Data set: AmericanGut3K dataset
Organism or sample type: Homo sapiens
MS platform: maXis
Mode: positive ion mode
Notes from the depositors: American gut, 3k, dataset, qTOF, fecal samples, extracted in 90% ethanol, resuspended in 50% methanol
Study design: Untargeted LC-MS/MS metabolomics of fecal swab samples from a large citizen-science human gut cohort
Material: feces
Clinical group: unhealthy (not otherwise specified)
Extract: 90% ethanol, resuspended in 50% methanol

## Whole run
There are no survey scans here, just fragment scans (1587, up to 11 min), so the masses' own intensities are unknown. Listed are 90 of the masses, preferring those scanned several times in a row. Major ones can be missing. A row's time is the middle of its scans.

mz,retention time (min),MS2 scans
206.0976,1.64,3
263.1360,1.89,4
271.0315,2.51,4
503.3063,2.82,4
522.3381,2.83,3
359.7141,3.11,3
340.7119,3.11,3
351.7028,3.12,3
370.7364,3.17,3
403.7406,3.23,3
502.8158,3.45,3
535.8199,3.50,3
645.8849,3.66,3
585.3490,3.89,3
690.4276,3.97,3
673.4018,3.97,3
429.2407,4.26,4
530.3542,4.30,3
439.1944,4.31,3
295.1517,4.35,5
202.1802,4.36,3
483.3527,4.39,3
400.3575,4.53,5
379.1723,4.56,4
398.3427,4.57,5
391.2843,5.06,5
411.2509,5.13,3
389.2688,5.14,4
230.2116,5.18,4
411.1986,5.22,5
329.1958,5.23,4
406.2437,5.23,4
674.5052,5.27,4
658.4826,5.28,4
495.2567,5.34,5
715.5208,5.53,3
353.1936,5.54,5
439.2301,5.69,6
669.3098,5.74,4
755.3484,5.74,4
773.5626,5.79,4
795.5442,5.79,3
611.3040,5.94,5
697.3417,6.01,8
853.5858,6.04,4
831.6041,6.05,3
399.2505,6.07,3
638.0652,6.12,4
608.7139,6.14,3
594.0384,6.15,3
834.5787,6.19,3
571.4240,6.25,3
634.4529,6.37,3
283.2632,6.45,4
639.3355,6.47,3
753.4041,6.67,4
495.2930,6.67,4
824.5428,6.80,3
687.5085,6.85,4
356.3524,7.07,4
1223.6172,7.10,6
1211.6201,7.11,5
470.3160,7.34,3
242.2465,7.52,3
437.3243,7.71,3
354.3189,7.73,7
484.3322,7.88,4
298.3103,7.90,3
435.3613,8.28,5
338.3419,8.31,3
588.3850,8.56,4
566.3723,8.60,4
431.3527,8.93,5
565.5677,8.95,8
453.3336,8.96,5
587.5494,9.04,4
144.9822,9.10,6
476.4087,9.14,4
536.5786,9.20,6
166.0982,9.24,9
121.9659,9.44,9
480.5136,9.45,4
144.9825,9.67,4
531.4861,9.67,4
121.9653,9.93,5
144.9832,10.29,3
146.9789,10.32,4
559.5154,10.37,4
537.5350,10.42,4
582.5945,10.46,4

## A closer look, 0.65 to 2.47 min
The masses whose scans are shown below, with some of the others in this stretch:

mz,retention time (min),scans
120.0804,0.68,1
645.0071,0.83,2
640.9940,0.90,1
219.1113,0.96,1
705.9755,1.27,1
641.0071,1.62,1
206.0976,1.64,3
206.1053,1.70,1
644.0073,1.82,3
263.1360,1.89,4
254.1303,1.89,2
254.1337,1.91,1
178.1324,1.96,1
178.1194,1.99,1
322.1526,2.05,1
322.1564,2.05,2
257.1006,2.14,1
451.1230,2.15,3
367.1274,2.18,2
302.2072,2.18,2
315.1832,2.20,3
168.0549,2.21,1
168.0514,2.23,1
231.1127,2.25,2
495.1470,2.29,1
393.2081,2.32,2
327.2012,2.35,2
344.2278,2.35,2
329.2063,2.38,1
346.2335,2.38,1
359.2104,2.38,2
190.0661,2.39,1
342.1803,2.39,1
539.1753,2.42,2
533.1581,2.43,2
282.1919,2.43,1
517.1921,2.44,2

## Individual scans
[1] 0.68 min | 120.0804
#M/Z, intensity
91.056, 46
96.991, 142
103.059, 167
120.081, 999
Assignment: Ion formula probably C8H10N+. This scan alone may not settle the call.

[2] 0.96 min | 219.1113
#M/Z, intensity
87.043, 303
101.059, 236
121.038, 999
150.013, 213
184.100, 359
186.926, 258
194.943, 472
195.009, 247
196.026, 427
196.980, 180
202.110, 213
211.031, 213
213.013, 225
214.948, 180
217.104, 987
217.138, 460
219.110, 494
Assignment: Ion formula probably C12H15N2O2+. This scan alone may not settle the call.

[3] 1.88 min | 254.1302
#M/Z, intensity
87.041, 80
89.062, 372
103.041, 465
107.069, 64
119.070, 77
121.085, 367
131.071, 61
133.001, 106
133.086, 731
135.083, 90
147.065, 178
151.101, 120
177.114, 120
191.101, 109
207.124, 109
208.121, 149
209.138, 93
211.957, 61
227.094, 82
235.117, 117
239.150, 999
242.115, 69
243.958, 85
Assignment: Not annotated.

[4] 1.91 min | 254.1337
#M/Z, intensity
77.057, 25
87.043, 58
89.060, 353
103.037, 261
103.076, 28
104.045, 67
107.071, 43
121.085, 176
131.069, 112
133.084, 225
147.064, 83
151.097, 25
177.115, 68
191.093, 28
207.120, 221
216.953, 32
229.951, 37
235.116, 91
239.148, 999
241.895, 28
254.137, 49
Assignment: Low-mass fragments fit 121.085 C5H13O3+, 89.060 C4H9O2+, 87.043 C4H7O2+. Possible markers: 89.060 (polyethylene glycol unit).

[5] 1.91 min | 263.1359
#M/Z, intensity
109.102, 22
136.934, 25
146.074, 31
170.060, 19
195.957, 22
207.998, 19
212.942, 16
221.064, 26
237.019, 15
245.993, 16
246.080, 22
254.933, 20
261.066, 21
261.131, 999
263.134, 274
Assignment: Ion formula probably C12H20N2NaO3+. Another ion of the same compound would help confirm this.

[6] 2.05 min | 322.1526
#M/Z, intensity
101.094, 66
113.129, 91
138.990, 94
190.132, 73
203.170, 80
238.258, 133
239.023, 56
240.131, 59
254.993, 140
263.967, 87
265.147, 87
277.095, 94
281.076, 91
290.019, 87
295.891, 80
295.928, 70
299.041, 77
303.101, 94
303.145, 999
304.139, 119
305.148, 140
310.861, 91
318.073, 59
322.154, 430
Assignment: Ion formula probably C19H20N3O2+. This scan alone may not settle the call.

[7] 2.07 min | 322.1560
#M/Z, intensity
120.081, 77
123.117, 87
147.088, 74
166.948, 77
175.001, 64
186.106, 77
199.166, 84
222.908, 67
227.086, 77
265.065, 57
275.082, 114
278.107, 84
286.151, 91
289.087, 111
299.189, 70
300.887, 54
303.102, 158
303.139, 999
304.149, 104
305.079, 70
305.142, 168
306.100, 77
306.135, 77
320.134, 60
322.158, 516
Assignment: Ion formula probably C19H20N3O2+. This scan alone may not settle the call.

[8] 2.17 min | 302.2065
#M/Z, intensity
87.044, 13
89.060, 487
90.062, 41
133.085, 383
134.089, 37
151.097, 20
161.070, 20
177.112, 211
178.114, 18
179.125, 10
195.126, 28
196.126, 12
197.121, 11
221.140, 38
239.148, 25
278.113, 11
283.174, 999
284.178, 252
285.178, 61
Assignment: Reads as magnesium adduct ion (MgC16H31O2Na+). Confidence 0.53.

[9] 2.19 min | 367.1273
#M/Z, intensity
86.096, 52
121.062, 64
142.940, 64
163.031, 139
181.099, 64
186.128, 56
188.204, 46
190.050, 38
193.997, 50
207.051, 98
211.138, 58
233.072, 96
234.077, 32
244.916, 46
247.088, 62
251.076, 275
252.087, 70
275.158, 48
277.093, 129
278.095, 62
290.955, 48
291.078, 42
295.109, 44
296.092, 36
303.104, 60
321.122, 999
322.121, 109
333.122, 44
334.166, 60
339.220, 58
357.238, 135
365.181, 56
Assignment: Likely formula C20H18N2O5 ([M+H]+, ion C20H19N2O5+). This scan alone may not settle the call. Confidence 0.74.
Fragment ions: 252.087 C12H14NO5+; 277.093 C14H15NO5+•; 321.122 C19H17N2O3+ (CH2O2 lost)

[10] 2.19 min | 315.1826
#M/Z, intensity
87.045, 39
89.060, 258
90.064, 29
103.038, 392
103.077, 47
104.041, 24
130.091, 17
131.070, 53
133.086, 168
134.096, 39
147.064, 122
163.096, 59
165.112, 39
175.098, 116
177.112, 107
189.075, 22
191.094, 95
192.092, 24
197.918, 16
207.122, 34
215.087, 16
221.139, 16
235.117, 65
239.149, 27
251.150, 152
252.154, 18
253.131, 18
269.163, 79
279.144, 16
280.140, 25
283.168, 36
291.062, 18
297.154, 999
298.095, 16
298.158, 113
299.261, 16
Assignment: Reads as magnesium adduct ion (MgC15H31O3S+). Confidence 0.50.

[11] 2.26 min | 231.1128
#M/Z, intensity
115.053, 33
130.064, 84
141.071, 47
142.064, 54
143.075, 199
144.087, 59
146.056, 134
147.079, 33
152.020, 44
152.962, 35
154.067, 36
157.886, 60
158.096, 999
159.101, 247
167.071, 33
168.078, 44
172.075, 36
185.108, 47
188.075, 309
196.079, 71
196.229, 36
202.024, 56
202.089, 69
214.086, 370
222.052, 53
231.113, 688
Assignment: Likely Tetrahydroharman-3-carboxylic acid, CC1NC(C(=O)O)Cc2c1[nH]c1ccccc21 (C13H14N2O2, [M+H]+). This scan alone may not settle the call. Confidence 0.80.
Fragment ions: 142.064 C10H8N+ (C3H7NO2 lost); 158.096 C11H12N+ (C2H3NO2 lost); 185.108 C12H13N2+ (CH2O2 lost); 214.086 C13H12NO2+ (NH3 lost); 231.113 precursor
Candidates for C13H14N2O2 [M+H]+, with the chance of each: Tetrahydroharman-3-carboxylic acid, CC1NC(C(=O)O)Cc2c1[nH]c1ccccc21 (80%); other (20%)

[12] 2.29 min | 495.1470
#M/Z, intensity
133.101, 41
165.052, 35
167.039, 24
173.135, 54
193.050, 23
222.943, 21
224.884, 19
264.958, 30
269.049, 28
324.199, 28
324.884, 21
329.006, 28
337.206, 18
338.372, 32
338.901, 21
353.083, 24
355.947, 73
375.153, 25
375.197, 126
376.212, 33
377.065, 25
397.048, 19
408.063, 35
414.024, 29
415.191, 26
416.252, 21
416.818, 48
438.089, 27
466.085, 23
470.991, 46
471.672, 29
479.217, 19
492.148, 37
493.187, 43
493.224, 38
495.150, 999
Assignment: Neutral losses: SO3 to 415.191. Low-mass fragments fit 133.101 C10H13+.

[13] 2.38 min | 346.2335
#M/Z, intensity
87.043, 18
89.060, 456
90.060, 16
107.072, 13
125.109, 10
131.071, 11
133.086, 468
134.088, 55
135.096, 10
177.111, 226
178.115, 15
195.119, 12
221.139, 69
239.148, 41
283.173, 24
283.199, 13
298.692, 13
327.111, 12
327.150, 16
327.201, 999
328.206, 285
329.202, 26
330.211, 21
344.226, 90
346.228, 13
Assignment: Tentatively heptaethylene glycol, OCCOCCOCCOCCOCCOCCOCCO (C14H30O8, [M+NH4]+). What was isolated is the M+2 isotope of that ion. Confidence 0.60.

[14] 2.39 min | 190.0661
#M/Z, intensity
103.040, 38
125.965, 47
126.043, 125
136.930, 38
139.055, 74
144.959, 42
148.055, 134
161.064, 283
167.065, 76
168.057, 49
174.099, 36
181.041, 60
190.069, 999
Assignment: Neutral losses: C2H2O to 148.055.

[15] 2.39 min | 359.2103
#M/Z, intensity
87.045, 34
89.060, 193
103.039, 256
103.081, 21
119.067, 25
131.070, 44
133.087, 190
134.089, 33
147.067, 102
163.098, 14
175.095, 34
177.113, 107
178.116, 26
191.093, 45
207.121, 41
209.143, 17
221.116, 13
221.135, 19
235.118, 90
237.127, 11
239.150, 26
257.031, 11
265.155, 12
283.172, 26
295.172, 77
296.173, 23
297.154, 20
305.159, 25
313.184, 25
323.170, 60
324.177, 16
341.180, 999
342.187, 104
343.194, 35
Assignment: Reads as magnesium adduct ion (MgC17H35O4S+). Confidence 0.81.

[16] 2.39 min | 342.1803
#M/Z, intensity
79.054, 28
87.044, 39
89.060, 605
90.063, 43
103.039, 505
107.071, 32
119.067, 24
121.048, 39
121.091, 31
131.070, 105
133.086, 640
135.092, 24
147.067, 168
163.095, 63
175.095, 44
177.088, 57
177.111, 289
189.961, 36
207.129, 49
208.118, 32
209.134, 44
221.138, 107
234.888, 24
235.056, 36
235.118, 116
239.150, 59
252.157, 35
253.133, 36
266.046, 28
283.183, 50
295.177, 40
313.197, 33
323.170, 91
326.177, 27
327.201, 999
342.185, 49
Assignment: Reads as magnesium adduct ion (MgC18H28N3S+). Confidence 0.64.

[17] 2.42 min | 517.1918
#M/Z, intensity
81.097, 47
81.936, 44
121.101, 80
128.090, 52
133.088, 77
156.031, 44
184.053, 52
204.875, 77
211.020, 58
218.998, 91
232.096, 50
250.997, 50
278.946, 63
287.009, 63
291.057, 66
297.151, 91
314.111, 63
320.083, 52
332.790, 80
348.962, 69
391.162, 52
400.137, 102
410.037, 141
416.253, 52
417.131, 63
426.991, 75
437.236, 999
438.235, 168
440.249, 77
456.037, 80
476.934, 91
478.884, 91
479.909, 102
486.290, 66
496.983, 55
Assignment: Ion formula probably C18H38NaO13S+. Another ion of the same compound would help confirm this. Confidence 0.69.
Fragment ions: 121.101 C9H13+; 297.151 C16H25O3S+; 391.162 C14H31O10S+; 437.236 C18H38NaO10+ (SO3 lost)

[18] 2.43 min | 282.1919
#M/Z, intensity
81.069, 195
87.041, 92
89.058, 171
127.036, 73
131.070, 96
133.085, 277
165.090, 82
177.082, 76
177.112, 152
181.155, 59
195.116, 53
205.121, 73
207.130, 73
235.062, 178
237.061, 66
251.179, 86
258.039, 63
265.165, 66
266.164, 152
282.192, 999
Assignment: Ion formula probably C12H28NO6+. This scan alone may not settle the call.

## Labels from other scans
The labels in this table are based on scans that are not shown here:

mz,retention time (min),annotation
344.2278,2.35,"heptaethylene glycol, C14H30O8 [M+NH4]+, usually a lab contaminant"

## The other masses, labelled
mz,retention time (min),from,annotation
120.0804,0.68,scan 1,tentatively C8H10N+
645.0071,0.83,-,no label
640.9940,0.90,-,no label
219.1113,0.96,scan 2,tentatively C12H15N2O2+
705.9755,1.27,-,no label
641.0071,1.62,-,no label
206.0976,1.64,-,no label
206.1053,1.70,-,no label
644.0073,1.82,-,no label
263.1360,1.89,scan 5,tentatively C12H20N2NaO3+
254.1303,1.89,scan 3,no label
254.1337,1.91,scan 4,no label
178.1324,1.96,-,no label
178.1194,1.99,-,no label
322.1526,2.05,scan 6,tentatively C19H20N3O2+
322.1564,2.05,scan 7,tentatively C19H20N3O2+
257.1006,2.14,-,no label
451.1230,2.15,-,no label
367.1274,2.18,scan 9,probably C20H18N2O5 [M+H]+
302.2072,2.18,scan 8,probably a magnesium adduct ion
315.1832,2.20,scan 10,"probably a magnesium adduct ion, in a PEG-type series, so probably a contaminant"
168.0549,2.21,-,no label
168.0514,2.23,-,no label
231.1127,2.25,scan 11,"likely Tetrahydroharman-3-carboxylic acid, C13H14N2O2 [M+H]+"
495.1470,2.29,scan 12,no label
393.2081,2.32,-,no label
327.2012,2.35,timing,"probably [M+H]+ of the molecule that gives 344.2278 (heptaethylene glycol), usually a lab contaminant"
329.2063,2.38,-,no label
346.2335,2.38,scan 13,perhaps an isotope peak of C14H34NO8+
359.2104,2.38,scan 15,"probably a magnesium adduct ion, in a PEG-type series, so probably a contaminant"
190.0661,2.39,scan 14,no label
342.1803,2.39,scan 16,probably a magnesium adduct ion
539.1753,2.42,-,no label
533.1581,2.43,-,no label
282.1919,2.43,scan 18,tentatively C12H28NO6+
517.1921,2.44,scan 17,tentatively C18H38NaO13S+

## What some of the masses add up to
- At 2.35 min, 2 masses probably come from one molecule, heptaethylene glycol (C14H30O8), usually a lab contaminant: 344.2278 [M+NH4]+ and 327.2012 [M+H]+.